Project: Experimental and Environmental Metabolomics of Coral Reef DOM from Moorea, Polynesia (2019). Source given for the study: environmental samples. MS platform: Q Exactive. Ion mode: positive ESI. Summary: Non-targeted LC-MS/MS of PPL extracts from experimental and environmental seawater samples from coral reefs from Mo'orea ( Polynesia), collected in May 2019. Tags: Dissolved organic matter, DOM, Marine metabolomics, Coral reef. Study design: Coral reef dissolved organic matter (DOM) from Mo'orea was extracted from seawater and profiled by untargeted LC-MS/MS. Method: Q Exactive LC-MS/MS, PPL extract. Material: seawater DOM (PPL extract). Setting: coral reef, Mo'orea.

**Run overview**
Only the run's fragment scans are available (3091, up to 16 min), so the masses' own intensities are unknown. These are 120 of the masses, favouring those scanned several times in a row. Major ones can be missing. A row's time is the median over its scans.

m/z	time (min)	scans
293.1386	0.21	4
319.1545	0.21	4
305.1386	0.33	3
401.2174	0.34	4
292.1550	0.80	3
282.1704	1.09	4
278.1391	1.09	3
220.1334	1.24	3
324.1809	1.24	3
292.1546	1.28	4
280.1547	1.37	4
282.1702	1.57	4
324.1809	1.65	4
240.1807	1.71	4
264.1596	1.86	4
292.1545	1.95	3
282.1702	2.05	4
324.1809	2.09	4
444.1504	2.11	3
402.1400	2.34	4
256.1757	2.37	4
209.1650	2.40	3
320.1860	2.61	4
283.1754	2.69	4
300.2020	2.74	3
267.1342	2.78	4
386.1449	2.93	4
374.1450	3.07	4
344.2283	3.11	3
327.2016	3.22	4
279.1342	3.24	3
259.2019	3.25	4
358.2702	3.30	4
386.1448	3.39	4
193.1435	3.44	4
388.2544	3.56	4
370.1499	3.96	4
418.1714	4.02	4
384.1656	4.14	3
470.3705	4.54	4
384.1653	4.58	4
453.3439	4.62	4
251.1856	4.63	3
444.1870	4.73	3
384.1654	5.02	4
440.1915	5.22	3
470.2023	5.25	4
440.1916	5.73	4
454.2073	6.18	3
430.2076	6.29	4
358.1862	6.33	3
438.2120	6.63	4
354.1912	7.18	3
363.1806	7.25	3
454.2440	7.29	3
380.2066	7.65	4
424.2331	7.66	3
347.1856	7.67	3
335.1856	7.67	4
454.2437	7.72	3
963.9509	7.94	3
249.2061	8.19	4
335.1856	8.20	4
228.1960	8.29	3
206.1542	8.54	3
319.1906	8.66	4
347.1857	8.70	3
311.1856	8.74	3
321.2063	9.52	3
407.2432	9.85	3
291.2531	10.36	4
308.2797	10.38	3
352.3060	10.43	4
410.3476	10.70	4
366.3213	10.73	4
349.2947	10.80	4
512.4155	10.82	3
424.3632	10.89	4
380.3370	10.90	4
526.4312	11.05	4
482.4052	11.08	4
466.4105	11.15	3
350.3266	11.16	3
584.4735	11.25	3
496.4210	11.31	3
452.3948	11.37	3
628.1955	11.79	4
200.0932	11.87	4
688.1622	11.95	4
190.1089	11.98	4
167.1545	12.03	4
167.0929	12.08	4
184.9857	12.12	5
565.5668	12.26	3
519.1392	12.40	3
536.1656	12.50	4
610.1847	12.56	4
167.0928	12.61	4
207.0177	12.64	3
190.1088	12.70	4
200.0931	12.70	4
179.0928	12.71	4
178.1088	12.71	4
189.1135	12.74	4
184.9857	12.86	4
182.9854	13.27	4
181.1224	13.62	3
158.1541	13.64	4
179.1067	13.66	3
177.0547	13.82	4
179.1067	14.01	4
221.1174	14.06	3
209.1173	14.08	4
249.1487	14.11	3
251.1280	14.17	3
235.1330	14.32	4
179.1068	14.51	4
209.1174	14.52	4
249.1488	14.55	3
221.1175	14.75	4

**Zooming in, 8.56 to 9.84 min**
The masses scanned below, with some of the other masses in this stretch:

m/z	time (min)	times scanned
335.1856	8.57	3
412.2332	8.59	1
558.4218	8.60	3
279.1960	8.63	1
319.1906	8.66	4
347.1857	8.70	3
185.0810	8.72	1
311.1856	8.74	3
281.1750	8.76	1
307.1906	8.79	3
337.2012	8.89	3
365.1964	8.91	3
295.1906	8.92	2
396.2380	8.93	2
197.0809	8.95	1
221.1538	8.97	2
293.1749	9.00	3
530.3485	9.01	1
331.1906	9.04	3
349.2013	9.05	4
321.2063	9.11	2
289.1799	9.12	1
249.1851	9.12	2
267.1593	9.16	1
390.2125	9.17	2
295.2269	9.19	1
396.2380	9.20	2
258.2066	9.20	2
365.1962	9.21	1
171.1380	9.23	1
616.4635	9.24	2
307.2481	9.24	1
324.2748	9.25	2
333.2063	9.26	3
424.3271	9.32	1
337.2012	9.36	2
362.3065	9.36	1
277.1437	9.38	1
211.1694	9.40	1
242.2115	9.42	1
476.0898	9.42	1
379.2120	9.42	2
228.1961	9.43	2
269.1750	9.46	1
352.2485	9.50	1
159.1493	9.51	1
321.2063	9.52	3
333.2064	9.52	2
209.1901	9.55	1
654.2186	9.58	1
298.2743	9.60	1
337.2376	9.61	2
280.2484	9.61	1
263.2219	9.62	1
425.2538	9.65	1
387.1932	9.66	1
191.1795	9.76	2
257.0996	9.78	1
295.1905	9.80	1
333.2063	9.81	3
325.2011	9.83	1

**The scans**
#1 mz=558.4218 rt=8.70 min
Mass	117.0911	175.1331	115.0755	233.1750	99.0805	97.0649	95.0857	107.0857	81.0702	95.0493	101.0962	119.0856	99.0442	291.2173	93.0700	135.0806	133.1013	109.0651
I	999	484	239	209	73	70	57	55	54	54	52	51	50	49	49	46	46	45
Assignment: Likely PPG (9), CC(O)COC(C)COC(C)COC(C)COC(C)COC(C)COC(C)COC(C)COC(C)CO (C27H56O10, [M+NH4]+). (p = 0.81).
Candidates for C27H56O10 [M+NH4]+, with the chance of each: 0.81 PPG (9), CC(O)COC(C)COC(C)COC(C)COC(C)COC(C)COC(C)COC(C)COC(C)CO | 0.19 not listed
Peak formulas, by exact mass: m/z 81.0702 C6H9+ | m/z 93.0700 C7H9+ | m/z 95.0493 C6H7O+ | m/z 95.0857 C7H11+ | m/z 97.0649 C6H9O+ | m/z 99.0442 C5H7O2+ | m/z 99.0805 C6H11O+ | m/z 101.0962 C6H13O+ | m/z 107.0857 C8H11+ | m/z 109.0651 C7H9O+ | m/z 115.0755 C6H11O2+ | m/z 117.0911 C6H13O2+ | m/z 119.0856 C9H11+ | m/z 133.1013 C10H13+ | m/z 135.0806 C9H11O+ | m/z 175.1331 C9H19O3+ | m/z 233.1750 C12H25O4+ | m/z 291.2173 C15H31O5+

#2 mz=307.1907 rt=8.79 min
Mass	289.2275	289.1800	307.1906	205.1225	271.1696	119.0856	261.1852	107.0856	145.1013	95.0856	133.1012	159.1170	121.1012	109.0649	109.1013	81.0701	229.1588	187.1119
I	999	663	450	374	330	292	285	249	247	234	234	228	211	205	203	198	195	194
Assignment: The ion is C18H27O4+. (p = 1.00).
Peak formulas, by exact mass: m/z 81.0701 C6H9+ | m/z 95.0856 C7H11+ | m/z 107.0856 C8H11+ | m/z 109.0649 C7H9O+ | m/z 109.1013 C8H13+ | m/z 119.0856 C9H11+ | m/z 121.1012 C9H13+ | m/z 133.1012 C10H13+ | m/z 145.1013 C11H13+ | m/z 159.1170 C12H15+ | m/z 187.1119 C13H15O+ | m/z 205.1225 C13H17O2+ | m/z 229.1588 C16H21O+ (loss of C2H6O3) | m/z 261.1852 C17H25O2+ (loss of CH2O2) | m/z 271.1696 C18H23O2+ (loss of 2 H2O) | m/z 289.1800 C18H25O3+ (loss of H2O) | m/z 307.1906 precursor

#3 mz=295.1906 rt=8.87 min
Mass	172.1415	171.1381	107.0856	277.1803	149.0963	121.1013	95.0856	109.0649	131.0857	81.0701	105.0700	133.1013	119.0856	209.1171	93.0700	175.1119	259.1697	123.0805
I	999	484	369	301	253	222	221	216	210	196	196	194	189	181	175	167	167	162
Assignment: The ion is C17H27O4+. (p = 1.00).
Peak formulas, by exact mass: m/z 81.0701 C6H9+ | m/z 93.0700 C7H9+ | m/z 95.0856 C7H11+ | m/z 105.0700 C8H9+ | m/z 107.0856 C8H11+ | m/z 109.0649 C7H9O+ | m/z 119.0856 C9H11+ | m/z 121.1013 C9H13+ | m/z 123.0805 C8H11O+ | m/z 131.0857 C10H11+ | m/z 133.1013 C10H13+ | m/z 149.0963 C10H13O+ | m/z 171.1381 C10H19O2+ | m/z 175.1119 C12H15O+ | m/z 209.1171 C12H17O3+ (loss of C5H10O) | m/z 259.1697 C17H23O2+ (loss of 2 H2O) | m/z 277.1803 C17H25O3+ (loss of H2O)

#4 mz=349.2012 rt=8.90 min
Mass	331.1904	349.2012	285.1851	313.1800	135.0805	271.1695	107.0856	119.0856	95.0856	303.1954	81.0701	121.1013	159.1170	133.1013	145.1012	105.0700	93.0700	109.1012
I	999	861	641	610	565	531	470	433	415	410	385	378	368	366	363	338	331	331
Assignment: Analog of 3,8,12,16-tetramethyl-7,18-dioxatricyclo[13.3.0.06,8]octadeca-2,11,15-trien-17-one (CC1=CCCC2(C)OC2CCC(C)=CC2OC(=O)C(C)=C2CC1); mass difference +31.9898, +O2. That gives C20H28O5 ([M+H]+). Treat the relationship as a lead only.
Peak formulas, by exact mass: m/z 81.0701 C6H9+ | m/z 93.0700 C7H9+ | m/z 95.0856 C7H11+ | m/z 105.0700 C8H9+ | m/z 107.0856 C8H11+ | m/z 109.1012 C8H13+ | m/z 119.0856 C9H11+ | m/z 121.1013 C9H13+ | m/z 133.1013 C10H13+ | m/z 135.0805 C9H11O+ | m/z 145.1012 C11H13+ | m/z 159.1170 C12H15+ | m/z 285.1851 C19H25O2+ (loss of CH2O2 + H2O) | m/z 303.1954 C19H27O3+ (loss of CH2O2) | m/z 313.1800 C20H25O3+ (loss of 2 H2O) | m/z 331.1904 C20H27O4+ (loss of H2O) | m/z 349.2012 precursor

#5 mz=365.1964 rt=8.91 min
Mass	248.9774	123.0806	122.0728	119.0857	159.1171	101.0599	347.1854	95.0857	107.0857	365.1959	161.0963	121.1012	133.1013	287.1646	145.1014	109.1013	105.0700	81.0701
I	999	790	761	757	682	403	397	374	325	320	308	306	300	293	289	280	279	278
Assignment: Ion C20H29O6+, likely [M+H]+ of C20H28O6; structure open. (p = 0.86).
Peak formulas, by exact mass: m/z 81.0701 C6H9+ | m/z 95.0857 C7H11+ | m/z 101.0599 C5H9O2+ | m/z 105.0700 C8H9+ | m/z 107.0857 C8H11+ | m/z 109.1013 C8H13+ | m/z 119.0857 C9H11+ | m/z 121.1012 C9H13+ | m/z 122.0728 C8H10O+• | m/z 123.0806 C8H11O+ | m/z 133.1013 C10H13+ | m/z 145.1014 C11H13+ | m/z 159.1171 C12H15+ | m/z 161.0963 C11H13O+ | m/z 287.1646 C18H23O3+ (loss of C2H6O3) | m/z 347.1854 C20H27O5+ (loss of H2O) | m/z 365.1959 precursor

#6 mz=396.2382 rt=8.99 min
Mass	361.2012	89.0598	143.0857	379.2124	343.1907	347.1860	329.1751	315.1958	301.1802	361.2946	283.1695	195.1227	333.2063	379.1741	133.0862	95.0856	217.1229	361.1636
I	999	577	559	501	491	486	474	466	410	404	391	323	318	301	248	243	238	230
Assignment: Ion C21H34NO6+, likely [M+NH4]+ of C21H30O6; structure open. (p = 0.88).
Peak formulas, by exact mass: m/z 95.0856 C7H11+ | m/z 143.0857 C11H11+ | m/z 195.1227 C8H19O5+ | m/z 217.1229 C14H17O2+ | m/z 283.1695 C19H23O2+ | m/z 301.1802 C19H25O3+ | m/z 315.1958 C20H27O3+ | m/z 329.1751 C20H25O4+ | m/z 333.2063 C20H29O4+ (loss of CH5NO2) | m/z 343.1907 C21H27O4+ (loss of 2 H2O + NH3) | m/z 347.1860 C20H27O5+ | m/z 361.2012 C21H29O5+ (loss of H2O + NH3) | m/z 379.2124 C21H31O6+ (loss of NH3)

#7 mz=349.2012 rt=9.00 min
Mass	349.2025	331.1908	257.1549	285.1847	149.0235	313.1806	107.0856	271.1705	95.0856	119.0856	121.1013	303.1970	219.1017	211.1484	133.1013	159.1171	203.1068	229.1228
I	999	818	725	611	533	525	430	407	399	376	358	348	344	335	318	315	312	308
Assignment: Ion C20H29O5+, likely [M+H]+ of C20H28O5; structure open. (p = 0.86).
Peak formulas, by exact mass: m/z 95.0856 C7H11+ | m/z 107.0856 C8H11+ | m/z 119.0856 C9H11+ | m/z 121.1013 C9H13+ | m/z 133.1013 C10H13+ | m/z 149.0235 C8H5O3+ | m/z 159.1171 C12H15+ | m/z 203.1068 C13H15O2+ | m/z 211.1484 C16H19+ | m/z 219.1017 C13H15O3+ | m/z 229.1228 C15H17O2+ | m/z 285.1847 C19H25O2+ (loss of CH2O2 + H2O) | m/z 313.1806 C20H25O3+ (loss of 2 H2O) | m/z 331.1908 C20H27O4+ (loss of H2O) | m/z 349.2025 precursor

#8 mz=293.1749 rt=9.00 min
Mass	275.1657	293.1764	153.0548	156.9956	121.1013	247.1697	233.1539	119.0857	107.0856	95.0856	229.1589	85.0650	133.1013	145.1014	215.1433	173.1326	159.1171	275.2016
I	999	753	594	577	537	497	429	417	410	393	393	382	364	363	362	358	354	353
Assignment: The ion is C17H25O4+. (p = 1.00).
Peak formulas, by exact mass: m/z 85.0650 C5H9O+ | m/z 95.0856 C7H11+ | m/z 107.0856 C8H11+ | m/z 119.0857 C9H11+ | m/z 121.1013 C9H13+ | m/z 133.1013 C10H13+ | m/z 145.1014 C11H13+ | m/z 153.0548 C8H9O3+ | m/z 159.1171 C12H15+ | m/z 173.1326 C13H17+ | m/z 215.1433 C15H19O+ (loss of C2H6O3) | m/z 229.1589 C16H21O+ (loss of CH2O2 + H2O) | m/z 233.1539 C15H21O2+ (loss of C2H4O2) | m/z 247.1697 C16H23O2+ (loss of CH2O2) | m/z 293.1764 precursor

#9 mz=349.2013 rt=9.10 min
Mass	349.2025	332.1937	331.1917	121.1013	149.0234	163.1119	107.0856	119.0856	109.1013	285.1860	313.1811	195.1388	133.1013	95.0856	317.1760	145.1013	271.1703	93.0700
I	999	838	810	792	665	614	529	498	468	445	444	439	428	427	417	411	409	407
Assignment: Ion C20H29O5+, likely [M+H]+ of C20H28O5; structure open. (p = 0.83).
Peak formulas, by exact mass: m/z 93.0700 C7H9+ | m/z 95.0856 C7H11+ | m/z 107.0856 C8H11+ | m/z 109.1013 C8H13+ | m/z 119.0856 C9H11+ | m/z 121.1013 C9H13+ | m/z 133.1013 C10H13+ | m/z 145.1013 C11H13+ | m/z 149.0234 C8H5O3+ | m/z 163.1119 C11H15O+ | m/z 195.1388 C12H19O2+ | m/z 271.1703 C18H23O2+ (loss of C2H6O3) | m/z 285.1860 C19H25O2+ (loss of CH2O2 + H2O) | m/z 349.2025 precursor

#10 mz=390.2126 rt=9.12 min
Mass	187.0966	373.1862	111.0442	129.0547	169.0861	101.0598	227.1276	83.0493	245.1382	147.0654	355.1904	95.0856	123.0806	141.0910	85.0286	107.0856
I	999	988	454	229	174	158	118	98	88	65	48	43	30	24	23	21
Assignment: The ion is C18H32NO8+. (p = 1.00). Likely class: Carboxylic acids and derivatives.
Peak formulas, by exact mass: m/z 83.0493 C5H7O+ | m/z 95.0856 C7H11+ | m/z 101.0598 C5H9O2+ | m/z 111.0442 C6H7O2+ | m/z 129.0547 C6H9O3+ | m/z 147.0654 C6H11O4+ | m/z 169.0861 C9H13O3+ | m/z 187.0966 C9H15O4+ | m/z 227.1276 C12H19O4+ | m/z 245.1382 C12H21O5+ | m/z 373.1862 C18H29O8+ (loss of NH3)

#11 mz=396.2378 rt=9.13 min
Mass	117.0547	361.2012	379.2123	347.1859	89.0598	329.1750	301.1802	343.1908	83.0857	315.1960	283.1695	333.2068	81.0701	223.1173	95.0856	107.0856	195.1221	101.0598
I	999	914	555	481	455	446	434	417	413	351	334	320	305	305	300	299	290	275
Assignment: Ion C21H34NO6+, likely [M+NH4]+ of C21H30O6; structure open. (p = 0.99).
Peak formulas, by exact mass: m/z 81.0701 C6H9+ | m/z 83.0857 C6H11+ | m/z 95.0856 C7H11+ | m/z 101.0598 C5H9O2+ | m/z 107.0856 C8H11+ | m/z 117.0547 C5H9O3+ | m/z 195.1221 C8H19O5+ | m/z 223.1173 C9H19O6+ | m/z 283.1695 C19H23O2+ | m/z 301.1802 C19H25O3+ | m/z 315.1960 C20H27O3+ | m/z 329.1750 C20H25O4+ | m/z 333.2068 C20H29O4+ (loss of CH5NO2) | m/z 343.1908 C21H27O4+ (loss of 2 H2O + NH3) | m/z 347.1859 C20H27O5+ | m/z 361.2012 C21H29O5+ (loss of H2O + NH3) | m/z 379.2123 C21H31O6+ (loss of NH3)

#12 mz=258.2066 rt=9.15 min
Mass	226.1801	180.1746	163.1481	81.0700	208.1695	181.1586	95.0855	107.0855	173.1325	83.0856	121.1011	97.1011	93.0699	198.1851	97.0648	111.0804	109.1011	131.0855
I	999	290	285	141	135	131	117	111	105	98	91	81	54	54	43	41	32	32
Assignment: Ion C14H28NO3+, likely [M+H]+ of C14H27NO3; structure open. (p = 0.99). Likely class: Fatty Acyls.
Candidates for C14H27NO3 [M+H]+, with the chance of each: 0.09 COC(=O)CCCCCCCCCCCC(N)=O (in silico) | 0.03 14-amino-14-oxotetradecanoic acid, NC(=O)CCCCCCCCCCCCC(=O)O (in silico) | 0.88 not listed
Peak formulas, by exact mass: m/z 81.0700 C6H9+ | m/z 83.0856 C6H11+ | m/z 93.0699 C7H9+ | m/z 95.0855 C7H11+ | m/z 97.0648 C6H9O+ | m/z 97.1011 C7H13+ | m/z 107.0855 C8H11+ | m/z 111.0804 C7H11O+ | m/z 121.1011 C9H13+ | m/z 163.1481 C12H19+ | m/z 173.1325 C13H17+ | m/z 180.1746 C12H22N+ (loss of C2H6O3) | m/z 181.1586 C12H21O+ (loss of C2H7NO2) | m/z 198.1851 C12H24NO+ (loss of C2H4O2) | m/z 208.1695 C13H22NO+ | m/z 226.1801 C13H24NO2+ (loss of CH4O)

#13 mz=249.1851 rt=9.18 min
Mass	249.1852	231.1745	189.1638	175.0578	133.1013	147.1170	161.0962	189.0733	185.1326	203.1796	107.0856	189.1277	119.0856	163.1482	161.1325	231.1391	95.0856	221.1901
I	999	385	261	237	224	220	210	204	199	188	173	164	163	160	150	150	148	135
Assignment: The ion is C16H25O2+. (p = 1.00).
Peak formulas, by exact mass: m/z 95.0856 C7H11+ | m/z 107.0856 C8H11+ | m/z 119.0856 C9H11+ | m/z 133.1013 C10H13+ | m/z 147.1170 C11H15+ | m/z 161.0962 C11H13O+ (loss of C5H12O) | m/z 161.1325 C12H17+ (loss of C4H8O2) | m/z 163.1482 C12H19+ (loss of C4H6O2) | m/z 185.1326 C14H17+ | m/z 189.1277 C13H17O+ (loss of C3H8O) | m/z 189.1638 C14H21+ (loss of C2H4O2) | m/z 203.1796 C15H23+ (loss of CH2O2) | m/z 221.1901 C15H25O+ (loss of CO) | m/z 231.1745 C16H23O+ (loss of H2O) | m/z 249.1852 precursor

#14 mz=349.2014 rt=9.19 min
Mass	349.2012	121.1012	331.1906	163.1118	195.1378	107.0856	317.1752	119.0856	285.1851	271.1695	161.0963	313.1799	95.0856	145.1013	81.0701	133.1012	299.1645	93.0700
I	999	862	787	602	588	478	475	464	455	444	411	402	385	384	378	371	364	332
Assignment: Ion C20H29O5+, likely [M+H]+ of C20H28O5; structure open. (p = 0.78).
Peak formulas, by exact mass: m/z 81.0701 C6H9+ | m/z 93.0700 C7H9+ | m/z 95.0856 C7H11+ | m/z 107.0856 C8H11+ | m/z 119.0856 C9H11+ | m/z 121.1012 C9H13+ | m/z 133.1012 C10H13+ | m/z 145.1013 C11H13+ | m/z 161.0963 C11H13O+ | m/z 163.1118 C11H15O+ | m/z 195.1378 C12H19O2+ | m/z 271.1695 C18H23O2+ (loss of C2H6O3) | m/z 285.1851 C19H25O2+ (loss of CH2O2 + H2O) | m/z 299.1645 C19H23O3+ | m/z 313.1799 C20H25O3+ (loss of 2 H2O) | m/z 317.1752 C19H25O4+ (loss of CH4O) | m/z 331.1906 C20H27O4+ (loss of H2O) | m/z 349.2012 precursor

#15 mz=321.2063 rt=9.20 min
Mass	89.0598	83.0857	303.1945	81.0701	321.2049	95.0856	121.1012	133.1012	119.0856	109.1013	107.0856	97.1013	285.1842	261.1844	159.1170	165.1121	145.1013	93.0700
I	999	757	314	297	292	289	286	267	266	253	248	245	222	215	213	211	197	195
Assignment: Ion C19H29O4+, likely [M+H]+ of C19H28O4; structure open. (p = 0.85).
Peak formulas, by exact mass: m/z 81.0701 C6H9+ | m/z 83.0857 C6H11+ | m/z 93.0700 C7H9+ | m/z 95.0856 C7H11+ | m/z 97.1013 C7H13+ | m/z 107.0856 C8H11+ | m/z 109.1013 C8H13+ | m/z 119.0856 C9H11+ | m/z 121.1012 C9H13+ | m/z 133.1012 C10H13+ | m/z 145.1013 C11H13+ | m/z 159.1170 C12H15+ | m/z 165.1121 C7H17O4+ | m/z 261.1844 C17H25O2+ (loss of C2H4O2) | m/z 285.1842 C19H25O2+ (loss of 2 H2O) | m/z 321.2049 precursor

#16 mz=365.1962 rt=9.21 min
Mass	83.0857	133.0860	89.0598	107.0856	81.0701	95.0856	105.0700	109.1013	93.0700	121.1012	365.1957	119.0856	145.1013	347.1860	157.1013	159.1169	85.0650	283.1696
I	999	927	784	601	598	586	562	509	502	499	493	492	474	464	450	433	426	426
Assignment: Ion C20H29O6+, likely [M+H]+ of C20H28O6; structure open. (p = 0.99).
Peak formulas, by exact mass: m/z 81.0701 C6H9+ | m/z 83.0857 C6H11+ | m/z 85.0650 C5H9O+ | m/z 89.0598 C4H9O2+ | m/z 93.0700 C7H9+ | m/z 95.0856 C7H11+ | m/z 105.0700 C8H9+ | m/z 107.0856 C8H11+ | m/z 109.1013 C8H13+ | m/z 119.0856 C9H11+ | m/z 121.1012 C9H13+ | m/z 133.0860 C6H13O3+ | m/z 145.1013 C11H13+ | m/z 157.1013 C12H13+ | m/z 159.1169 C12H15+ | m/z 283.1696 C19H23O2+ | m/z 347.1860 C20H27O5+ (loss of H2O) | m/z 365.1957 precursor

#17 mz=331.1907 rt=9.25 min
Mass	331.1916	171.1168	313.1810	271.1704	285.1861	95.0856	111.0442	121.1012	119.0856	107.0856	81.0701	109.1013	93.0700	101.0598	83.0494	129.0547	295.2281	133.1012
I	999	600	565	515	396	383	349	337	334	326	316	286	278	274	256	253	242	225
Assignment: The ion is C20H27O4+. (p = 1.00).
Peak formulas, by exact mass: m/z 81.0701 C6H9+ | m/z 83.0494 C5H7O+ | m/z 93.0700 C7H9+ | m/z 95.0856 C7H11+ | m/z 101.0598 C5H9O2+ | m/z 107.0856 C8H11+ | m/z 109.1013 C8H13+ | m/z 111.0442 C6H7O2+ | m/z 119.0856 C9H11+ | m/z 121.1012 C9H13+ | m/z 129.0547 C6H9O3+ | m/z 133.1012 C10H13+ | m/z 171.1168 C13H15+ | m/z 271.1704 C18H23O2+ (loss of C2H4O2) | m/z 285.1861 C19H25O2+ (loss of CH2O2) | m/z 313.1810 C20H25O3+ (loss of H2O) | m/z 331.1916 precursor

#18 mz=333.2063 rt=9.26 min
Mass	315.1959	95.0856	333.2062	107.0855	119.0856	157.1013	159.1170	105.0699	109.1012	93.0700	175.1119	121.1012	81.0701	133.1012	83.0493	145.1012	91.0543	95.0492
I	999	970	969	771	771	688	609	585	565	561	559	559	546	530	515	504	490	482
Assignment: The ion is C20H29O4+. (p = 1.00).
Peak formulas, by exact mass: m/z 81.0701 C6H9+ | m/z 83.0493 C5H7O+ | m/z 91.0543 C7H7+ | m/z 93.0700 C7H9+ | m/z 95.0492 C6H7O+ | m/z 95.0856 C7H11+ | m/z 105.0699 C8H9+ | m/z 107.0855 C8H11+ | m/z 109.1012 C8H13+ | m/z 119.0856 C9H11+ | m/z 121.1012 C9H13+ | m/z 133.1012 C10H13+ | m/z 145.1012 C11H13+ | m/z 157.1013 C12H13+ | m/z 159.1170 C12H15+ | m/z 175.1119 C12H15O+ | m/z 315.1959 C20H27O3+ (loss of H2O) | m/z 333.2062 precursor

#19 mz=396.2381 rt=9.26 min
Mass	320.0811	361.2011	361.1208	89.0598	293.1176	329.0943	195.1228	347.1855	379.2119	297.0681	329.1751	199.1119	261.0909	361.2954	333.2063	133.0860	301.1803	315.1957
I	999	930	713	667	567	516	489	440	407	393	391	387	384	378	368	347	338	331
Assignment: Ion C21H34NO6+, likely [M+NH4]+ of C21H30O6; structure open. (p = 0.91).
Peak formulas, by exact mass: m/z 195.1228 C8H19O5+ | m/z 199.1119 C14H15O+ | m/z 301.1803 C19H25O3+ | m/z 315.1957 C20H27O3+ | m/z 329.1751 C20H25O4+ | m/z 333.2063 C20H29O4+ (loss of CH5NO2) | m/z 347.1855 C20H27O5+ | m/z 361.2011 C21H29O5+ (loss of H2O + NH3) | m/z 379.2119 C21H31O6+ (loss of NH3)

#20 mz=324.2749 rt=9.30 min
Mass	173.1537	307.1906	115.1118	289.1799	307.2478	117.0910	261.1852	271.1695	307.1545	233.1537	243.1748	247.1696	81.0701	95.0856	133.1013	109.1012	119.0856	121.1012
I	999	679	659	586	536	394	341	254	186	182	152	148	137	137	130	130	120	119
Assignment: Neutral losses: NH3 to 307.2478. Small ions: 121.1012 C9H13+, 119.0856 C9H11+, 117.0910 C6H13O2+, 115.1118 C7H15O+, 109.1012 C8H13+, 95.0856 C7H11+, 81.0701 C6H9+.

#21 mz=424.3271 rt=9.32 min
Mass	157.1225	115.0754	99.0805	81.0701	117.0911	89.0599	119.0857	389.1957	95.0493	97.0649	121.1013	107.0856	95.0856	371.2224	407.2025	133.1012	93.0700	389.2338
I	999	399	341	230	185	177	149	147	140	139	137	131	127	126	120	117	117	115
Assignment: Ion C21H46NO7+, likely [M+NH4]+ of C21H42O7; structure open. (p = 0.94). Likely class: Organooxygen compounds.
Candidates for C21H42O7 [M+NH4]+, with the chance of each: 0.41 C=CCOCC(C)OCC(C)OCC(C)OCC(C)OCC(C)OCC(C)O | 0.59 not listed
Peak formulas, by exact mass: m/z 81.0701 C6H9+ | m/z 89.0599 C4H9O2+ | m/z 93.0700 C7H9+ | m/z 95.0493 C6H7O+ | m/z 95.0856 C7H11+ | m/z 97.0649 C6H9O+ | m/z 99.0805 C6H11O+ | m/z 107.0856 C8H11+ | m/z 115.0754 C6H11O2+ | m/z 117.0911 C6H13O2+ | m/z 119.0857 C9H11+ | m/z 121.1013 C9H13+ | m/z 133.1012 C10H13+ | m/z 157.1225 C9H17O2+

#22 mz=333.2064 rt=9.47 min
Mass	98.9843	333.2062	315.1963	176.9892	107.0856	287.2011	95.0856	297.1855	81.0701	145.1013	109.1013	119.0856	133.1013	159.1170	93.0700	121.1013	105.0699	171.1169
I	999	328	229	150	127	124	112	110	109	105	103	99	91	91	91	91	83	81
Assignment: The ion is C20H29O4+.

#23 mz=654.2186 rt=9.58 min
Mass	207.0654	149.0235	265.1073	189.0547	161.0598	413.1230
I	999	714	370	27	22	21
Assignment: Ion C33H36NO13+, likely [M+NH4]+ of C33H32O13; structure open. (p = 0.98). Likely class: Carboxylic acids and derivatives.
Peak formulas, by exact mass: m/z 149.0235 C8H5O3+ | m/z 207.0654 C11H11O4+ | m/z 265.1073 C14H17O5+

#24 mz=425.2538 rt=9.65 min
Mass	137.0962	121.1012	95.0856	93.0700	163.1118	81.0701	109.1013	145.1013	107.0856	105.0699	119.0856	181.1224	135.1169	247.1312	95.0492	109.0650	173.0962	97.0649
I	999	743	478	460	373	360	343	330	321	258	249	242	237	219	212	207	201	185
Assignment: The ion is C23H37O7+. (p = 0.98).
Peak formulas, by exact mass: m/z 81.0701 C6H9+ | m/z 93.0700 C7H9+ | m/z 95.0492 C6H7O+ | m/z 95.0856 C7H11+ | m/z 97.0649 C6H9O+ | m/z 105.0699 C8H9+ | m/z 107.0856 C8H11+ | m/z 109.0650 C7H9O+ | m/z 109.1013 C8H13+ | m/z 119.0856 C9H11+ | m/z 121.1012 C9H13+ | m/z 135.1169 C10H15+ | m/z 137.0962 C9H13O+ | m/z 145.1013 C11H13+ | m/z 163.1118 C11H15O+ | m/z 173.0962 C12H13O+ | m/z 181.1224 C11H17O2+

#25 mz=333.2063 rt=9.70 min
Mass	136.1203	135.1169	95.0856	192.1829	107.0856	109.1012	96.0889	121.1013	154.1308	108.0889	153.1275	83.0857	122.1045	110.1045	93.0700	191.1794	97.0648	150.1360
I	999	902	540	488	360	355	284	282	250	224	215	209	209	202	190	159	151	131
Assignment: Ion C20H29O4+, likely [M+H]+ of C20H28O4; structure open. (p = 0.78).
Peak formulas, by exact mass: m/z 83.0857 C6H11+ | m/z 93.0700 C7H9+ | m/z 95.0856 C7H11+ | m/z 97.0648 C6H9O+ | m/z 107.0856 C8H11+ | m/z 109.1012 C8H13+ | m/z 121.1013 C9H13+ | m/z 135.1169 C10H15+ | m/z 153.1275 C10H17O+ | m/z 191.1794 C14H23+

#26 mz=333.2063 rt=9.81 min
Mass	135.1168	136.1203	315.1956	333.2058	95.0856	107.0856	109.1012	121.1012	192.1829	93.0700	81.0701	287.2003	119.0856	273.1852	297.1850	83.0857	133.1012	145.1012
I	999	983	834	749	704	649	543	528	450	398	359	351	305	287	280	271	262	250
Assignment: Ion C20H29O4+, likely [M+H]+ of C20H28O4; structure open. (p = 0.79).
Peak formulas, by exact mass: m/z 81.0701 C6H9+ | m/z 83.0857 C6H11+ | m/z 93.0700 C7H9+ | m/z 95.0856 C7H11+ | m/z 107.0856 C8H11+ | m/z 109.1012 C8H13+ | m/z 119.0856 C9H11+ | m/z 121.1012 C9H13+ | m/z 133.1012 C10H13+ | m/z 135.1168 C10H15+ | m/z 145.1012 C11H13+ | m/z 273.1852 C18H25O2+ (loss of C2H4O2) | m/z 287.2003 C19H27O2+ (loss of CH2O2) | m/z 297.1850 C20H25O2+ (loss of 2 H2O) | m/z 315.1956 C20H27O3+ (loss of H2O) | m/z 333.2058 precursor

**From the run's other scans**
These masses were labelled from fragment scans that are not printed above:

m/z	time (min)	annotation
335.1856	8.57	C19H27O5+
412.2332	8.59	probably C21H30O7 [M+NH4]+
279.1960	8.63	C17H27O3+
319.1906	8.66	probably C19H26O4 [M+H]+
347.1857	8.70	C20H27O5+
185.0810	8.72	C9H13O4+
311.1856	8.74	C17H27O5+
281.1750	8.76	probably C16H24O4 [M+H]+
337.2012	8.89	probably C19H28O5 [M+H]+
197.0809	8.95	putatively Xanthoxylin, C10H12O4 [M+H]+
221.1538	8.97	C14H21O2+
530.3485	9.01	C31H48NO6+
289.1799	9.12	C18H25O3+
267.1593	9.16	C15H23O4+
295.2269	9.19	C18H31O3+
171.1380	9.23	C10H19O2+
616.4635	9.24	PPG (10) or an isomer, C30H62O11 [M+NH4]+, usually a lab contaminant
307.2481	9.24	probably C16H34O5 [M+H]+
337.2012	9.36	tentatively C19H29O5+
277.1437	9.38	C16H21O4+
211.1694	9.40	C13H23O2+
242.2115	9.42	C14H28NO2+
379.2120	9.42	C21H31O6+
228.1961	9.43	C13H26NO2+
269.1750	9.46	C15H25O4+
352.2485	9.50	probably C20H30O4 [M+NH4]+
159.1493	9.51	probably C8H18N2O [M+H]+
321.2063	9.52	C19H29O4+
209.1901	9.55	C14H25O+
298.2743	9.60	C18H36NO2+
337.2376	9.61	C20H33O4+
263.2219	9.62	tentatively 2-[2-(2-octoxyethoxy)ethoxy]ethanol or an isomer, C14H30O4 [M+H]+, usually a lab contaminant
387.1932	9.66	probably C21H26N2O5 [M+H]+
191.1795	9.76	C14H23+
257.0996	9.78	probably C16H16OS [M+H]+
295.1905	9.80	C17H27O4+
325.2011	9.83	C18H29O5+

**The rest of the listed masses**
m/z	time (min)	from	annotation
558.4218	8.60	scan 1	likely PPG (9), C27H56O10 [M+NH4]+, usually a lab contaminant
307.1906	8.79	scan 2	C18H27O4+
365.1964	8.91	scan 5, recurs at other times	probably C20H28O6 [M+H]+ (perhaps background, or a peak's tail)
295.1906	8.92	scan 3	C17H27O4+
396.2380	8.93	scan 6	probably C21H30O6 [M+NH4]+
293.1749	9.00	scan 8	C17H25O4+
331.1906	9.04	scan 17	C20H27O4+
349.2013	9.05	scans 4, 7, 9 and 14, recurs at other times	probably C20H28O5 [M+H]+ (perhaps background, or a peak's tail)
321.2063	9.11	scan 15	probably C19H28O4 [M+H]+
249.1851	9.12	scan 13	C16H25O2+
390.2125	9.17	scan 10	C18H32NO8+
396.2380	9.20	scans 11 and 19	probably C21H30O6 [M+NH4]+
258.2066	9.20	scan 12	probably C14H27NO3 [M+H]+
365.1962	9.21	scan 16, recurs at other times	probably C20H28O6 [M+H]+ (perhaps background, or a peak's tail)
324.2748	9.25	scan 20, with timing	probably [M+NH4]+ of the molecule that gives 307.2481 (C16H34O5)
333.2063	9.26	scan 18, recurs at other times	C20H29O4+ (perhaps background, or a peak's tail)
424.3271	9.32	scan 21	probably C21H42O7 [M+NH4]+
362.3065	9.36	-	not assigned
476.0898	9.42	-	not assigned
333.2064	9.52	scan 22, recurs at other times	probably C20H29O4+ (perhaps background, or a peak's tail)
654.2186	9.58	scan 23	probably C33H32O13 [M+NH4]+
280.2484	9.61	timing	probably [M+NH4]+ of the molecule that gives 263.2219 (tentatively 2-[2-(2-octoxyethoxy)ethoxy]ethanol or an isomer), usually a lab contaminant
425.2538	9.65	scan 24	C23H37O7+
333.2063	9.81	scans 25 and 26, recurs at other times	probably C20H28O4 [M+H]+ (perhaps background, or a peak's tail)

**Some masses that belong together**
- At 9.24 min, 2 masses probably come from one molecule, C16H34O5: 307.2481 [M+H]+ and 324.2748 [M+NH4]+.
- At 9.62 min, 2 masses probably come from one molecule, tentatively 2-[2-(2-octoxyethoxy)ethoxy]ethanol or an isomer (C14H30O4), usually a lab contaminant: 263.2219 [M+H]+ and 280.2484 [M+NH4]+.